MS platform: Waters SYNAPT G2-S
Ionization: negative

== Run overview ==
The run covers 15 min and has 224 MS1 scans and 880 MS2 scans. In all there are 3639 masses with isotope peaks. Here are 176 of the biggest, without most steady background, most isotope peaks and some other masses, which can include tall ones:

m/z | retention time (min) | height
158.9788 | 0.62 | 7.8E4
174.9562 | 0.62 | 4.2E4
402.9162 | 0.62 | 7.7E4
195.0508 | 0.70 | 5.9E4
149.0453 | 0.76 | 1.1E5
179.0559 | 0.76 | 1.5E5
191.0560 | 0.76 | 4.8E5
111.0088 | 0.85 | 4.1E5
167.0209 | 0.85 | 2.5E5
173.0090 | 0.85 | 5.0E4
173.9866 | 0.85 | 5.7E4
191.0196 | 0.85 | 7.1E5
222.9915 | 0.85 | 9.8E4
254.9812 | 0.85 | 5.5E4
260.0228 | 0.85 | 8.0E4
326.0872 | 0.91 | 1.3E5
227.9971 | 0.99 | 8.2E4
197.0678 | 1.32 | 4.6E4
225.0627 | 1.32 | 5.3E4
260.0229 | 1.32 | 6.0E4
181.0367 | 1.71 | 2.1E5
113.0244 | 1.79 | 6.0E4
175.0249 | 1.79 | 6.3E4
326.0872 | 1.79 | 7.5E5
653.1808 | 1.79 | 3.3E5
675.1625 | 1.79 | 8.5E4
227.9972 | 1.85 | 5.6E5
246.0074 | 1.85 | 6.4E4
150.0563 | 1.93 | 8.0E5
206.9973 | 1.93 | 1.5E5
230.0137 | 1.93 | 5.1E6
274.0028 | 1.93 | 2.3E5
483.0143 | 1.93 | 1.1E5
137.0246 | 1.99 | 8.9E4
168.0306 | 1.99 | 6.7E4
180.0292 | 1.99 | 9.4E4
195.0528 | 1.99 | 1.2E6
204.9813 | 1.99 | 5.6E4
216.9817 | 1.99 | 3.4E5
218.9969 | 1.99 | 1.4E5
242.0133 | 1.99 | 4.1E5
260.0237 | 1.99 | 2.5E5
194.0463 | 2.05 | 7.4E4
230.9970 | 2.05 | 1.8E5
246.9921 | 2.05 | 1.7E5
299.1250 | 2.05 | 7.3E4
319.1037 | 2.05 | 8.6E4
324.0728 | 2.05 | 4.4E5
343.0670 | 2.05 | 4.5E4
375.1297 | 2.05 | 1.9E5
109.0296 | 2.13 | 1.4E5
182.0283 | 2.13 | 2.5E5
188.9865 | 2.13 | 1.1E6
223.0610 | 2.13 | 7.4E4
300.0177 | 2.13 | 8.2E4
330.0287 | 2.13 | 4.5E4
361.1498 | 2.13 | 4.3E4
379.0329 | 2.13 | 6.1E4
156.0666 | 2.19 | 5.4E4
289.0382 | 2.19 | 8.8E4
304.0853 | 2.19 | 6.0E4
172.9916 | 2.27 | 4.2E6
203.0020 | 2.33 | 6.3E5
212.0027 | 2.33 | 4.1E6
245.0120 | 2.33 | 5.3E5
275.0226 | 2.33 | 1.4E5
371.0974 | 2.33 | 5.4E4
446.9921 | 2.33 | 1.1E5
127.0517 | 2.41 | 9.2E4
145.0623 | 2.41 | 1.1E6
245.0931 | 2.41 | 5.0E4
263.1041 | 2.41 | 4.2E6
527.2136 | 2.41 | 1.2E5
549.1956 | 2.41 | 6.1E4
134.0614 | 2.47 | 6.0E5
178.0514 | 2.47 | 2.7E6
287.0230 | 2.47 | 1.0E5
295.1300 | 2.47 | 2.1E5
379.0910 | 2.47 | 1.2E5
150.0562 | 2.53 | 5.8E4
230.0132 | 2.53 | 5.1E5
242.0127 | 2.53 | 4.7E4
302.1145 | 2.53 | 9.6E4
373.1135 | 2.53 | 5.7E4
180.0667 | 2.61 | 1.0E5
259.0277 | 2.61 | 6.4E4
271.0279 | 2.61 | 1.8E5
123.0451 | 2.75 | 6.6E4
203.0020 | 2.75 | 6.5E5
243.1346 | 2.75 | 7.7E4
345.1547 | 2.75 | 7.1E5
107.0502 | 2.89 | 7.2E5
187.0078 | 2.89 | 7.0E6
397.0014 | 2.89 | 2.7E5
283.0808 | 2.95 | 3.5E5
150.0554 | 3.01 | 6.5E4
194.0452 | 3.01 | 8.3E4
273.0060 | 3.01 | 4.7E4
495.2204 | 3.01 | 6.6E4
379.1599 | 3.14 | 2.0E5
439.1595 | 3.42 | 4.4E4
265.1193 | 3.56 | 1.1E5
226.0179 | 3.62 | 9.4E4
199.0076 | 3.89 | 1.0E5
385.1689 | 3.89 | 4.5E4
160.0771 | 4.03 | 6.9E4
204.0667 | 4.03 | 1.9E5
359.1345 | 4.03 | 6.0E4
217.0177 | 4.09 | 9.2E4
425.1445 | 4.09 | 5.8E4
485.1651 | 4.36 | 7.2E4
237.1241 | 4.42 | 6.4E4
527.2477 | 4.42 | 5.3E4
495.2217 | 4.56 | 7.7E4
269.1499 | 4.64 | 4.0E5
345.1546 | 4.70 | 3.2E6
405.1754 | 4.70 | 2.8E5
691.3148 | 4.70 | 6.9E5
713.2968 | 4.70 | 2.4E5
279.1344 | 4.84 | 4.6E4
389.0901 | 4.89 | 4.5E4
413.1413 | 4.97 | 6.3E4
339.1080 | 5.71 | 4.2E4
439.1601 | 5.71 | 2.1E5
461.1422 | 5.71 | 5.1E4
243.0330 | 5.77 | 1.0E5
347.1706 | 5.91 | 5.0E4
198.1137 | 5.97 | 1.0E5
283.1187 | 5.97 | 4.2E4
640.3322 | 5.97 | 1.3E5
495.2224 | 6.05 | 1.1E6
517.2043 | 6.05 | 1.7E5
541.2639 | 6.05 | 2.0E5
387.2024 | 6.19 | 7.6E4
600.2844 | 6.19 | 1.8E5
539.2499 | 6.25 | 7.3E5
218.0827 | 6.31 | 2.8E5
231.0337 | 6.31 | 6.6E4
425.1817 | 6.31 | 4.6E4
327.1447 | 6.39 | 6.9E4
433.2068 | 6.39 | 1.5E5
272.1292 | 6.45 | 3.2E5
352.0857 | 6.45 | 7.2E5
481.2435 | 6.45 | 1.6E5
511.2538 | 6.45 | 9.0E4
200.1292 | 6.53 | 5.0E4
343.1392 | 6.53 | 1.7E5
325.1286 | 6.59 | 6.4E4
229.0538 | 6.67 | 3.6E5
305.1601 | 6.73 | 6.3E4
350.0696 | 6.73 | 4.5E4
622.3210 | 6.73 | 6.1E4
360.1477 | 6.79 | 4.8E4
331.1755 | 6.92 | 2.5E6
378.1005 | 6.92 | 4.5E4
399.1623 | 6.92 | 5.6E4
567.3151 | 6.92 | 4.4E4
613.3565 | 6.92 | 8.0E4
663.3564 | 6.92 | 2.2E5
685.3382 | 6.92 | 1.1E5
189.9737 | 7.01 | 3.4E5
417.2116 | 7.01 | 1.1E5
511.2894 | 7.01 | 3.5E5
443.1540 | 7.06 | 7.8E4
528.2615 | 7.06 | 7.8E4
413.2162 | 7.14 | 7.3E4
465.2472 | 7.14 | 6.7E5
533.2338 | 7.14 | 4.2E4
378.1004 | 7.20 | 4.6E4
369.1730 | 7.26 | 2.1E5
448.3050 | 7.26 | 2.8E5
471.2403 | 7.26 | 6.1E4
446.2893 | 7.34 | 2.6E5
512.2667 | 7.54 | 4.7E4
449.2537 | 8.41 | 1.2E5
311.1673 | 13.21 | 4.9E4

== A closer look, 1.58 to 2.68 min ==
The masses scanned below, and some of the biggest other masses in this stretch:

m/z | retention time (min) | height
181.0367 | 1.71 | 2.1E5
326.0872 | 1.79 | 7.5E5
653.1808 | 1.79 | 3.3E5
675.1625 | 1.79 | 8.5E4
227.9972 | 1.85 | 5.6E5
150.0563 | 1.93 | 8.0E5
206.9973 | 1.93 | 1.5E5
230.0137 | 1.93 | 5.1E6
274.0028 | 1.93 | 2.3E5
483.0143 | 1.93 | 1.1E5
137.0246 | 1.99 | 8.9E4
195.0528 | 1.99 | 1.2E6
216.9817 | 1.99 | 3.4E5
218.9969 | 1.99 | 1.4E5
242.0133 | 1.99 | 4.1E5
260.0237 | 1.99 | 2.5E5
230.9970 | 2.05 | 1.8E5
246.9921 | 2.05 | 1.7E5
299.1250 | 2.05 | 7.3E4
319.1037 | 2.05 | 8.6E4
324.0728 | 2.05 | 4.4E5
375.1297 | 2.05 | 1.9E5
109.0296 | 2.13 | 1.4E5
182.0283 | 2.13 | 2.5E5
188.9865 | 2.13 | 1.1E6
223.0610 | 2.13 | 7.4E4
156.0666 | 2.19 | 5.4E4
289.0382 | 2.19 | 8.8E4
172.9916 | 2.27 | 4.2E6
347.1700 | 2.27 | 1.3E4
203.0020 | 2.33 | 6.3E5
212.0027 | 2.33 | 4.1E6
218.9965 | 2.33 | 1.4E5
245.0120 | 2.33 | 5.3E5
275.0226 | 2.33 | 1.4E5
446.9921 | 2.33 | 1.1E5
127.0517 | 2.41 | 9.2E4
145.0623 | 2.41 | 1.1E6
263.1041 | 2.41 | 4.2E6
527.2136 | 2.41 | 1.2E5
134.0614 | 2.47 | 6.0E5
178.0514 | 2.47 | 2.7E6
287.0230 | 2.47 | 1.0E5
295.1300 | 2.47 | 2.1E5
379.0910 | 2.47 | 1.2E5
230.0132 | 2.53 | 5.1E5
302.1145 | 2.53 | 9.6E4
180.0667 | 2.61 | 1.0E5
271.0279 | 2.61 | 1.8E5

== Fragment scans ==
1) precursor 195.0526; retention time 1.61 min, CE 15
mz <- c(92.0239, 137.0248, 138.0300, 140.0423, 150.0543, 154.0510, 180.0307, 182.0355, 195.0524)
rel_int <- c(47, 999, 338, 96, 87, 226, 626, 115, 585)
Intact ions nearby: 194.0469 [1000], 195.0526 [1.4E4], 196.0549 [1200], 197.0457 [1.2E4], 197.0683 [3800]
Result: C7H7N4O3-; most likely C7H8N4O3 as [M-H]-. No structure assigned.

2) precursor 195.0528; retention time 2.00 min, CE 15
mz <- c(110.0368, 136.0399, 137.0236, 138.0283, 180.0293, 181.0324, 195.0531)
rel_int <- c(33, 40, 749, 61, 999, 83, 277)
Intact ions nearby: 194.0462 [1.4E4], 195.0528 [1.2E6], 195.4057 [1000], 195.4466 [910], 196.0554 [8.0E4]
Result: C7H7N4O3-; most likely C7H8N4O3 as [M-H]-. No structure assigned. (p = 0.99).
Ranked candidates for C7H8N4O3 [M-H]-: 1,7-dimethyluric acid, Cn1c(=O)[nH]c2[nH]c(=O)n(C)c2c1=O 0.40; 6,8-dihydroxy-3,7-dimethylpurin-2-one, Cn1c(=O)[nH]c(=O)c2c1[nH]c(=O)n2C 0.07; 3-hydroxy-1,8-dimethyl-7H-purine-2,6-dione, Cc1nc2c([nH]1)c(=O)n(C)c(=O)n2O 0.05; 1,9-dimethyluric acid, Cn1c(=O)[nH]c2c([nH]c(=O)n2C)c1=O 0.03; other 0.45

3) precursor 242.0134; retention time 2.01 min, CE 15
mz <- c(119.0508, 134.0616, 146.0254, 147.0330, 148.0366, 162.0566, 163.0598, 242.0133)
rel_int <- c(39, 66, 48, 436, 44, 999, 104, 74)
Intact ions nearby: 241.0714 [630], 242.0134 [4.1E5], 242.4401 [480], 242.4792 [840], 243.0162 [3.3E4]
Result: C9H8NO5S-; most likely C9H9NO5S as [M-H]-. No structure assigned. (p = 0.93). Likely class: Organic sulfuric acids and derivatives.
Fragment ions: 134.0616: C8H8NO- (loss of CO4S); 162.0566: C9H8NO2- (loss of SO3); 242.0133: C9H8NO5S- (precursor)
Ranked candidates for C9H9NO5S [M-H]-: (6-methoxy-1H-indol-5-yl) hydrogen sulfate, COc1cc2[nH]ccc2cc1OS(=O)(=O)O 0.18; COc1cc2cc[nH]c2cc1OS(=O)(=O)O (in silico) 0.05; COc1ccc2[nH]cc(OS(=O)(=O)O)c2c1 (in silico) 0.03; other 0.74

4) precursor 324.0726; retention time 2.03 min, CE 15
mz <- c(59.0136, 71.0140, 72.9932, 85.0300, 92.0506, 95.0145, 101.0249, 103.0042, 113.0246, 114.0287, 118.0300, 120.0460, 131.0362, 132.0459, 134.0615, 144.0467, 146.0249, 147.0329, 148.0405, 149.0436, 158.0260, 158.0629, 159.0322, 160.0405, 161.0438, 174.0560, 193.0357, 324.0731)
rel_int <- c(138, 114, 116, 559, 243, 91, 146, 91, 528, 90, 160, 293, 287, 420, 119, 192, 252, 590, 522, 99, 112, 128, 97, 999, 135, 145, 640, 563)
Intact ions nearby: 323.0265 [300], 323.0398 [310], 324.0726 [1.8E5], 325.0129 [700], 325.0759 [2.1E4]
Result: Ion formula C14H14NO8-; adduct and structure open. (p = 0.99).
Fragment ions: 59.0136: C2H3O2-; 71.0140: C3H3O2-; 72.9932: C2HO3-; 85.0300: C4H5O2-; 92.0506: C6H6N-; 95.0145: C5H3O2-; 101.0249: C4H5O3-; 103.0042: C3H3O4-; 113.0246: C5H5O3-; 118.0300: C7H4NO-; 120.0460: C7H6NO-; 131.0362: C5H7O4- (loss of C9H7NO4); 132.0459: C8H6NO- (loss of C6H8O7); 134.0615: C8H8NO- (loss of C6H6O7); 144.0467: C9H6NO- (loss of C5H8O7); 148.0405: C8H6NO2- (loss of C6H8O6); 160.0405: C9H6NO2- (loss of C5H8O6); 174.0560: C10H8NO2- (loss of C4H6O6); 193.0357: C6H9O7- (loss of C8H5NO); 324.0731: C14H14NO8- (precursor)

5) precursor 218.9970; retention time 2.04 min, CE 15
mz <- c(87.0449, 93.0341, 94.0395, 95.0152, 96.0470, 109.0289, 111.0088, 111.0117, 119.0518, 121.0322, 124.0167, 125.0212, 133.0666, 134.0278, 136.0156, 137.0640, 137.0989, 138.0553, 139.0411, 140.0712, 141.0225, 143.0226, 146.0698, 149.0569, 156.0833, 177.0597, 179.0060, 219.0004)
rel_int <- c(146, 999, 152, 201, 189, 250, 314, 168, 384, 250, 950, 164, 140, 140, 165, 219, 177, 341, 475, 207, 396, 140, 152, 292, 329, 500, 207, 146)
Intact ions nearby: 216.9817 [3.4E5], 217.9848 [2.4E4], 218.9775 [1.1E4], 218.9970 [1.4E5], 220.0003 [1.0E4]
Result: Best ion formula, uncertain: C7H7O6S-. Much of the strong signal is not assigned to this ion.

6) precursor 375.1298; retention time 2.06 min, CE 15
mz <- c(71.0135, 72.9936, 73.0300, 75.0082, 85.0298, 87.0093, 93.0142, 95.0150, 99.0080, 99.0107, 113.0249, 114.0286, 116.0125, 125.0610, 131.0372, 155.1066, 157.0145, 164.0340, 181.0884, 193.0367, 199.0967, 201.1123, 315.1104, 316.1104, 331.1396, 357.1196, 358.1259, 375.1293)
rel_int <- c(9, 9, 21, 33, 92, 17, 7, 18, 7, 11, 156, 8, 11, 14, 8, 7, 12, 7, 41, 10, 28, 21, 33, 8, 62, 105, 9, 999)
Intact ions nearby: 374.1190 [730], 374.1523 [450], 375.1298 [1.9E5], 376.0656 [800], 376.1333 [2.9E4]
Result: Ion formula C16H23O10-; adduct and structure open. (p = 1.00).
Fragment ions: 71.0135: C3H3O2-; 72.9936: C2HO3-; 73.0300: C3H5O2-; 75.0082: C2H3O3-; 85.0298: C4H5O2-; 87.0093: C3H3O3-; 95.0150: C5H3O2-; 99.0080: C4H3O3-; 113.0249: C5H5O3-; 125.0610: C7H9O2-; 155.1066: C9H15O2-; 157.0145: C6H5O5-; 181.0884: C10H13O3- (loss of C6H10O7); 193.0367: C6H9O7- (loss of C10H14O3); 199.0967: C10H15O4- (loss of C6H8O6); 201.1123: C10H17O4- (loss of C6H6O6); 315.1104: C14H19O8- (loss of C2H4O2); 331.1396: C15H23O8- (loss of CO2); 357.1196: C16H21O9- (loss of H2O); 375.1293: C16H23O10- (precursor)

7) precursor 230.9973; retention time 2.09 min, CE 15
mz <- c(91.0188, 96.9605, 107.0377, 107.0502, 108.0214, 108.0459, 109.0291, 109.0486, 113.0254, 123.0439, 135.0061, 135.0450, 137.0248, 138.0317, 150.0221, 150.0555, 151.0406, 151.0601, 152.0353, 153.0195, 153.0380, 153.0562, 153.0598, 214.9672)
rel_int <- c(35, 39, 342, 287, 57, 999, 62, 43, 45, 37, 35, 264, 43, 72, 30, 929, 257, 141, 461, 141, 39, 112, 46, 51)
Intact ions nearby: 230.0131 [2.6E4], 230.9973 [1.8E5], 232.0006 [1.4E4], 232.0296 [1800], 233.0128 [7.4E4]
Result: C8H7O6S-; most likely C8H8O6S as [M-H]-. No structure assigned. Much of the strong signal is not assigned to this ion.

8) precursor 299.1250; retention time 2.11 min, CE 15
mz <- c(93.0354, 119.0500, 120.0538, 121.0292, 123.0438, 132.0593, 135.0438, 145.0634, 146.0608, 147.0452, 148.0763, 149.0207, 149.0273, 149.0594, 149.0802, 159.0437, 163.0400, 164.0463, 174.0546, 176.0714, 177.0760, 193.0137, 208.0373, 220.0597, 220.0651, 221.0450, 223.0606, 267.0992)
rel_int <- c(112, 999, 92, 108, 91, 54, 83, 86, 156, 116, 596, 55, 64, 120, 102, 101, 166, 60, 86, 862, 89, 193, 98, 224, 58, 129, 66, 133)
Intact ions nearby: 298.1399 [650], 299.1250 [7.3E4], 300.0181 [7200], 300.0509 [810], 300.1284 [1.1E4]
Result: C13H19N2O6-; most likely C13H20N2O6 as [M-H]-. No structure assigned. (p = 0.89). Likely class: Carboxylic acids and derivatives. A better scan would help confirm this.
Fragment ions: 93.0354: C6H5O-; 119.0500: C8H7O- (loss of C5H12N2O5); 121.0292: C7H5O2- (loss of C6H14N2O4); 123.0438: C7H7O2- (loss of C6H12N2O4); 145.0634: C5H9N2O3- (loss of C8H10O3); 146.0608: C9H8NO- (loss of C4H11NO5); 147.0452: C9H7O2- (loss of C4H12N2O4); 148.0763: C9H10NO- (loss of C4H9NO5); 149.0207: C3H5N2O5- (loss of C10H14O); 163.0400: C9H7O3- (loss of C4H12N2O3); 176.0714: C10H10NO2- (loss of C3H9NO4); 221.0450: C11H9O5-; 223.0606: C11H11O5- (loss of C2H8N2O); 267.0992: C12H15N2O5- (loss of CH4O)

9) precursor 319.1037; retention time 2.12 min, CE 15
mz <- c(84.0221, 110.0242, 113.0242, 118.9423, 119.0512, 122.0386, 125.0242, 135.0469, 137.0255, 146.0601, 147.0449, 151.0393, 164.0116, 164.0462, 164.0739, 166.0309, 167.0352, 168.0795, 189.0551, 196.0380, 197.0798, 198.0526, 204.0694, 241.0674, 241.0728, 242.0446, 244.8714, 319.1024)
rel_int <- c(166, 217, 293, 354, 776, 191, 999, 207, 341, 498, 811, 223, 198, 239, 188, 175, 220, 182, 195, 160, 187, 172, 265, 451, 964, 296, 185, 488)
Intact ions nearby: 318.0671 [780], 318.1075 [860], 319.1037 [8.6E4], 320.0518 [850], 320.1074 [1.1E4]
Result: Best ion formula, uncertain: C13H19O9-. A better scan would help confirm this. (p = 0.80).
Fragment ions: 113.0242: C5H5O3-; 119.0512: C8H7O-; 125.0242: C6H5O3- (loss of C7H14O6); 137.0255: C7H5O3- (loss of C6H14O6); 147.0449: C9H7O2-; 151.0393: C8H7O3- (loss of C5H12O6); 167.0352: C8H7O4- (loss of C5H12O5); 189.0551: C11H9O3-; 241.0728: C11H13O6- (loss of C2H6O3); 319.1024: C13H19O9- (precursor)

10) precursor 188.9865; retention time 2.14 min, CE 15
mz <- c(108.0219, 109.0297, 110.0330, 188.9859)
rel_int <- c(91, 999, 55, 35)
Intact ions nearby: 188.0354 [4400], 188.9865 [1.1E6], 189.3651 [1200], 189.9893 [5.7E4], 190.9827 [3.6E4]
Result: C6H5O5S-; most likely C6H6O5S as [M-H]-. No structure assigned. (p = 0.98). Likely class: Organic sulfuric acids and derivatives.
Fragment ions: 109.0297: C6H5O2- (loss of SO3); 188.9859: C6H5O5S- (precursor)
Ranked candidates for C6H6O5S [M-H]-: Pyrocatechol sulfate, O=S(=O)(O)Oc1ccccc1O 0.46; other 0.54

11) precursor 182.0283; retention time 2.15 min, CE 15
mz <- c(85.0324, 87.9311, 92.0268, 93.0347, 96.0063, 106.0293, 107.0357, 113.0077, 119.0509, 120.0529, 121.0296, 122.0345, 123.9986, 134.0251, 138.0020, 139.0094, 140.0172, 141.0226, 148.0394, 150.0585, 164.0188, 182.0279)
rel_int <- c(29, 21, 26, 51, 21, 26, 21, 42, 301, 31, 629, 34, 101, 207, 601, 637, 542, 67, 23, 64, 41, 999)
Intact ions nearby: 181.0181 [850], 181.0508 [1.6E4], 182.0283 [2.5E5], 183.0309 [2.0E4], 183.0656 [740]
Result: Best ion formula, uncertain: C8H8NO2S-. (p = 0.64).
Fragment ions: 93.0347: C6H5O- (loss of C2H3NOS); 106.0293: C6H4NO- (loss of C2H4OS); 113.0077: C5H5OS- (loss of C3H3NO); 119.0509: C8H7O- (loss of HNOS); 121.0296: C7H5O2- (loss of CH3NS); 134.0251: C7H4NO2- (loss of CH4S); 138.0020: C6H4NOS- (loss of C2H4O); 140.0172: C6H6NOS- (loss of C2H2O); 164.0188: C8H6NOS- (loss of H2O); 182.0279: C8H8NO2S- (precursor)

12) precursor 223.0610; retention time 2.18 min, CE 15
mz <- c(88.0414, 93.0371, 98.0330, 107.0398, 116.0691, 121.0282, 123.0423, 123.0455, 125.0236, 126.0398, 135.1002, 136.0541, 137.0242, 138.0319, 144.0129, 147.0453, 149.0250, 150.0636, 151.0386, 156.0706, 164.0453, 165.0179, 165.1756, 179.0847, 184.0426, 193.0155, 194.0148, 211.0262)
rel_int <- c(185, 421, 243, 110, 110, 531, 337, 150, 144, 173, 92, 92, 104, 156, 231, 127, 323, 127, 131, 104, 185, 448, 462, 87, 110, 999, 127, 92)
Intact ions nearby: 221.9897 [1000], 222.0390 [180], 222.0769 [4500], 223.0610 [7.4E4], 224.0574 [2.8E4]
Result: Ion formula C11H11O5-; adduct and structure open.

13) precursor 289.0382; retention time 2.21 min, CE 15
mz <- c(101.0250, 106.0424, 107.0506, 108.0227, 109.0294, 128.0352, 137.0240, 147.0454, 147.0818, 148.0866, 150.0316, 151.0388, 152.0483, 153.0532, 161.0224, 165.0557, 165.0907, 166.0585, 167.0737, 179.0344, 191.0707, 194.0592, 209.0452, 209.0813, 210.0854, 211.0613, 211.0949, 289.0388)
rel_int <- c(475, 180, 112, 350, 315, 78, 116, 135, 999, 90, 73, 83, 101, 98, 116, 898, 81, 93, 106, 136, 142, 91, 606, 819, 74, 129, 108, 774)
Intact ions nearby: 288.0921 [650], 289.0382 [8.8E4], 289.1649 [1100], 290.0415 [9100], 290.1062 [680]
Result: Best ion formula, uncertain: C11H13O7S-. (p = 0.57).
Fragment ions: 101.0250: C4H5O3- (loss of C7H8O4S); 107.0506: C7H7O- (loss of C4H6O6S); 109.0294: C6H5O2- (loss of C5H8O5S); 137.0240: C7H5O3- (loss of C4H8O4S); 147.0454: C9H7O2- (loss of C2H6O5S); 147.0818: C10H11O- (loss of CH2O6S); 165.0557: C9H9O3- (loss of C2H4O4S); 179.0344: C9H7O4- (loss of C2H6O3S); 191.0707: C11H11O3- (loss of H2O4S); 209.0452: C10H9O5- (loss of CH4O2S); 209.0813: C11H13O4- (loss of SO3); 211.0613: C10H11O5- (loss of CH2O2S); 289.0388: C11H13O7S- (precursor)
Ranked candidates for C11H14O7S [M-H]-: 4-Hydroxy-5-(3'-hydroxyphenyl)-valeric acid-3'-O-sulphate, O=C(O)CCC(O)Cc1cccc(OS(=O)(=O)O)c1 0.20; 4-Hydroxy-5-(4'-hydroxyphenyl)-valeric acid-4'-O-sulphate, O=C(O)CCC(O)Cc1ccc(OS(=O)(=O)O)cc1 0.14; (3,4,5-trimethoxybenzoyl)oxymethanesulfinic acid, COc1cc(C(=O)OCS(=O)O)cc(OC)c1OC 0.03; other 0.63

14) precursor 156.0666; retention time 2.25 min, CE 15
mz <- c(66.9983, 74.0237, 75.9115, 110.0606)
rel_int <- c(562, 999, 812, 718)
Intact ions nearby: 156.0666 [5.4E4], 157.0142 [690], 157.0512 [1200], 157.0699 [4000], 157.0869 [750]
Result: Ion formula C7H10NO3-; adduct and structure open. (p = 0.97).
Fragment ions: 74.0237: C2H4NO2- (loss of C5H6O); 110.0606: C6H8NO- (loss of CH2O2)

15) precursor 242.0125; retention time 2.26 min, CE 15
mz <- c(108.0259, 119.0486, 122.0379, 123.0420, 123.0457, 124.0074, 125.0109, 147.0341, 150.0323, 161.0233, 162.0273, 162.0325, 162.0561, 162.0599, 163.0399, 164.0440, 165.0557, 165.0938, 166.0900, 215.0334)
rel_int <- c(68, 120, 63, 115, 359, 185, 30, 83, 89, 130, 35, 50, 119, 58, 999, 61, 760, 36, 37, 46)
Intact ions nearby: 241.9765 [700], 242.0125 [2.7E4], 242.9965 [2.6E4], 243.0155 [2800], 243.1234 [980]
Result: C9H8NO5S-; most likely C9H9NO5S as [M-H]-. No structure assigned. A better scan would help confirm this. (p = 0.92).
Fragment ions: 123.0457: C7H7O2- (loss of C2HNO3S); 161.0233: C9H5O3- (loss of H3NO2S); 162.0561: C9H8NO2- (loss of SO3); 163.0399: C9H7O3- (loss of HNO2S)
Ranked candidates for C9H9NO5S [M-H]-: (6-methoxy-1H-indol-5-yl) hydrogen sulfate, COc1cc2[nH]ccc2cc1OS(=O)(=O)O 0.19; other 0.81

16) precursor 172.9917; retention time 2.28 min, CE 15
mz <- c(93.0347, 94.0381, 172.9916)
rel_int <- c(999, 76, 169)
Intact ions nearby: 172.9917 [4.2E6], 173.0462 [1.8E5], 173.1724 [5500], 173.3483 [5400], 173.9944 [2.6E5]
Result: C6H6O4S, seen as [M-H]-; assigned to Phenylsulfate, O=S(=O)(O)Oc1ccccc1. (p = 0.94). Likely class: Organic sulfuric acids and derivatives.
Fragment ions: 93.0347: C6H5O- (*Oc1ccccc1); 172.9916: C6H5O4S- (precursor)
Ranked candidates for C6H6O4S [M-H]-: Phenylsulfate, O=S(=O)(O)Oc1ccccc1 0.94; other 0.06

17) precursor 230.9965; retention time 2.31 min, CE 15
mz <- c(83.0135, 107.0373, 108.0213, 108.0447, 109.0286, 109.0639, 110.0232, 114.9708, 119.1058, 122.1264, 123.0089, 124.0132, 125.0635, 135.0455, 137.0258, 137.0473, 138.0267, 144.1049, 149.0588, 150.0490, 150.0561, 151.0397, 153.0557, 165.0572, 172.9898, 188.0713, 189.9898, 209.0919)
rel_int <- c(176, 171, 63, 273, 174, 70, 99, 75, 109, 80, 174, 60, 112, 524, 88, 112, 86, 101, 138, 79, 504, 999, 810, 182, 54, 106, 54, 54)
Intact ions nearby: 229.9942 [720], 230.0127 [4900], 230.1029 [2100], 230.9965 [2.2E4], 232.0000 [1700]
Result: Best ion formula, uncertain: C8H7O6S-. Much of the strong signal is not assigned to this ion.

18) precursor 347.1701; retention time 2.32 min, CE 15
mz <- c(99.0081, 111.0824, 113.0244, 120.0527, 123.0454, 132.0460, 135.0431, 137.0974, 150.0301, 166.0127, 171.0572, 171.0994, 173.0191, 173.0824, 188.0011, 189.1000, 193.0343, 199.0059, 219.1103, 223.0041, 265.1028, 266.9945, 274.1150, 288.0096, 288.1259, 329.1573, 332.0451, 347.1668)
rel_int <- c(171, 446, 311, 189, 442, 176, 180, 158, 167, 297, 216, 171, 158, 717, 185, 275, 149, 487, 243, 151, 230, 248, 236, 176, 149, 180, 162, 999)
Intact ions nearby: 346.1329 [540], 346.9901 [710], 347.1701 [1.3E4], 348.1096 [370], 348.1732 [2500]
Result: Possibly a dimer of the ion at 173.0824. No confident formula. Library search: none.

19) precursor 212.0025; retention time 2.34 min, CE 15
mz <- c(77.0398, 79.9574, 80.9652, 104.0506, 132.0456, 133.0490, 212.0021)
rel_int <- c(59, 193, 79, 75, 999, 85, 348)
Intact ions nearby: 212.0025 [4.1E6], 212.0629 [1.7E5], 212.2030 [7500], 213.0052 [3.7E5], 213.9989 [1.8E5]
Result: Putatively Indoxyl sulfate (C8H7NO4S, [M-H]-): O=S(=O)(O)Oc1c[nH]c2ccccc12. (Organic sulfuric acids and derivatives).
Fragment ions: 77.0398: C6H5- (loss of C2HNO4S); 80.9652: HO3S- (loss of C8H5NO); 104.0506: C7H6N- (loss of CO4S); 132.0456: C8H6NO- (*Oc1c[nH]c2ccccc12); 212.0021: C8H6NO4S- (precursor)

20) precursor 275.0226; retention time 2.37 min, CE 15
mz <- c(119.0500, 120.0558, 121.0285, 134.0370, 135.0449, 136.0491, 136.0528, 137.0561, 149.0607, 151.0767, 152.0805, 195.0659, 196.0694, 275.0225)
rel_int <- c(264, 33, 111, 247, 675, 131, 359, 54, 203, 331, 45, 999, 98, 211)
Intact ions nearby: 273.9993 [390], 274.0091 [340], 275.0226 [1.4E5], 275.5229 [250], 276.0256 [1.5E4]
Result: Tentatively Dihydro-ferulic acid sulfate, COc1cc(CCC(=O)O)ccc1OS(=O)(=O)O or a related isomer (C10H12O7S, [M-H]-). (p = 0.70). Likely class: Phenylpropanoic acids.
Fragment ions: 119.0500: C8H7O- (loss of C2H4O6S); 121.0285: C7H5O2- (loss of C3H6O5S); 135.0449: C8H7O2- (loss of C2H4O5S); 149.0607: C9H9O2- (loss of CH2O5S); 151.0767: C9H11O2- (loss of CO5S); 195.0659: C10H11O4- (loss of SO3); 275.0225: C10H11O7S- (precursor)
Ranked candidates for C10H12O7S [M-H]-: Dihydro-ferulic acid sulfate, COc1cc(CCC(=O)O)ccc1OS(=O)(=O)O 0.23; COc1ccc(CCC(=O)O)cc1OS(=O)(=O)O 0.09; other 0.68

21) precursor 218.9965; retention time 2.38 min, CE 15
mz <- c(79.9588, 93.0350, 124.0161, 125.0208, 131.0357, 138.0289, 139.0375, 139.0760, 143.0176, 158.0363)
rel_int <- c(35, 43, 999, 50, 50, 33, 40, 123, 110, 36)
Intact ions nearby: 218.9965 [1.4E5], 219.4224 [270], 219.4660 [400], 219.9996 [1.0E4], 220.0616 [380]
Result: Comes out with scan 16, and the two masses fit one molecule, C6H6O4S, as [M-H]- there and [M+HCOO]- here. The ion is then C7H7O6S-.
Fragment ions: 93.0350: C6H5O- (loss of CH2O5S); 131.0357: C5H7O4- (loss of C2O2S)

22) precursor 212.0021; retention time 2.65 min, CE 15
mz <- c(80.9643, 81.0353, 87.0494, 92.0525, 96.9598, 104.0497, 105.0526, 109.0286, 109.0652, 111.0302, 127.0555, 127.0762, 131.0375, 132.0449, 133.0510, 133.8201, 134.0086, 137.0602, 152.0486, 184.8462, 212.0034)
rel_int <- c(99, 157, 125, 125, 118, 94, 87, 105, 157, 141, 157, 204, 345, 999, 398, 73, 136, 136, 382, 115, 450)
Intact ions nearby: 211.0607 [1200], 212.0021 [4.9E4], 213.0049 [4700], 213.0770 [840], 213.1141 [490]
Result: C8H6NO4S-; most likely C8H7NO4S as [M-H]-. No structure assigned.

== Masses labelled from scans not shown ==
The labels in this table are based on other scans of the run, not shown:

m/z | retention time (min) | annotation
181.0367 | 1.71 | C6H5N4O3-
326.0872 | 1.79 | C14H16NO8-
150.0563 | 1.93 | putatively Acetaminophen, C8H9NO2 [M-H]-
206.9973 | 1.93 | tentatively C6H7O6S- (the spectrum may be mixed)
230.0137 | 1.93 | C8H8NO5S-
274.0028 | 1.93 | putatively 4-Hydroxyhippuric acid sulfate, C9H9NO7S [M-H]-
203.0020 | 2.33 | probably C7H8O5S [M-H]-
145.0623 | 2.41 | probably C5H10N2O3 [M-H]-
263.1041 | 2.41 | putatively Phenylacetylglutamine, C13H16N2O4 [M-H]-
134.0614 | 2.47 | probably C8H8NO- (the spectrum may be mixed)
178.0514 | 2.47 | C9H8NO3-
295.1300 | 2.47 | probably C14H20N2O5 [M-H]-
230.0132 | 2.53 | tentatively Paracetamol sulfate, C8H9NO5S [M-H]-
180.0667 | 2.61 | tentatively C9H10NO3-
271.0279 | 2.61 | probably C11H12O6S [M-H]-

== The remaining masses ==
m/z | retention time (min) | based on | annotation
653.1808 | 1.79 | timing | probably [2M-H]- of the molecule that gives 326.0872 (C14H17NO8)
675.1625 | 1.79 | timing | probably [2M+Na-2H]- of the molecule that gives 326.0872 (C14H17NO8)
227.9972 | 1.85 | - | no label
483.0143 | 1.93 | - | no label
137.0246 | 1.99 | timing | probably an in-source fragment of the molecule that gives 319.1037 (tentatively C13H19O9-)
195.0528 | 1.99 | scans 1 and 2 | probably C7H8N4O3 [M-H]-
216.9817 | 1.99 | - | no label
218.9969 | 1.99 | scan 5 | tentatively C7H7O6S- (the spectrum may be mixed)
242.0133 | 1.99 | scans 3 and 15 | probably C9H9NO5S [M-H]-
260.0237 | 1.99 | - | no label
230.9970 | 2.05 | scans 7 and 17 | probably C8H8O6S [M-H]- (the spectrum may be mixed)
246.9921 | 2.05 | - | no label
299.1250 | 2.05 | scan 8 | probably C13H20N2O6 [M-H]-
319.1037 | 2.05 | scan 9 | tentatively C13H19O9-
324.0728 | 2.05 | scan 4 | C14H14NO8-
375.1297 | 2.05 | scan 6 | C16H23O10-
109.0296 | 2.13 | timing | probably an in-source fragment of the molecule that gives 188.9865 (C6H6O5S)
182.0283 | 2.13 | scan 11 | tentatively C8H8NO2S-
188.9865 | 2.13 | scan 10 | probably C6H6O5S [M-H]-
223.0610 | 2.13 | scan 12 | probably C11H11O5-
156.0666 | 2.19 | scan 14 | C7H10NO3-
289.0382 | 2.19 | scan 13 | tentatively C11H13O7S-
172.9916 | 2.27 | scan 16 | Phenylsulfate, C6H6O4S [M-H]-
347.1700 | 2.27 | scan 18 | no label
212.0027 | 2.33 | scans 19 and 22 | putatively Indoxyl sulfate, C8H7NO4S [M-H]-
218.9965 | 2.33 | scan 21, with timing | probably [M+HCOO]- of the molecule that gives 172.9916 (Phenylsulfate)
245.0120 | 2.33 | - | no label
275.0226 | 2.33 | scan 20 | tentatively Dihydro-ferulic acid sulfate or an isomer, C10H12O7S [M-H]-
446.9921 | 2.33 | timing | probably [2M+Na-2H]- of the molecule that gives 212.0027 (putatively Indoxyl sulfate)
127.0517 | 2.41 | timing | probably [M-H-H2O]- of the molecule that gives 145.0623 (C5H10N2O3)
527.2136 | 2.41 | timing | probably [2M-H]- of the molecule that gives 263.1041 (putatively Phenylacetylglutamine)
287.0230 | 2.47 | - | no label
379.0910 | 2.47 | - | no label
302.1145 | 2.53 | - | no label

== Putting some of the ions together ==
- At 1.79 min, 3 masses probably come from one molecule, C14H17NO8: 326.0872 [M-H]-, 653.1808 [2M-H]- and 675.1625 [2M+Na-2H]-.
- At 2.13 min, 2 masses probably come from one molecule, C6H6O5S: 188.9865 [M-H]- and 109.0296 fragment.
- At 2.27 min, 2 masses probably come from one molecule, Phenylsulfate (C6H6O4S): 172.9916 [M-H]- and 218.9965 [M+HCOO]-.
- At 2.33 min, 2 masses probably come from one molecule, putatively Indoxyl sulfate (C8H7NO4S): 212.0027 [M-H]- and 446.9921 [2M+Na-2H]-.
- At 2.41 min, 2 masses probably come from one molecule, putatively Phenylacetylglutamine (C13H16N2O4): 263.1041 [M-H]- and 527.2136 [2M-H]-.
- At 2.41 min, 2 masses probably come from one molecule, C5H10N2O3: 145.0623 [M-H]- and 127.0517 [M-H-H2O]-.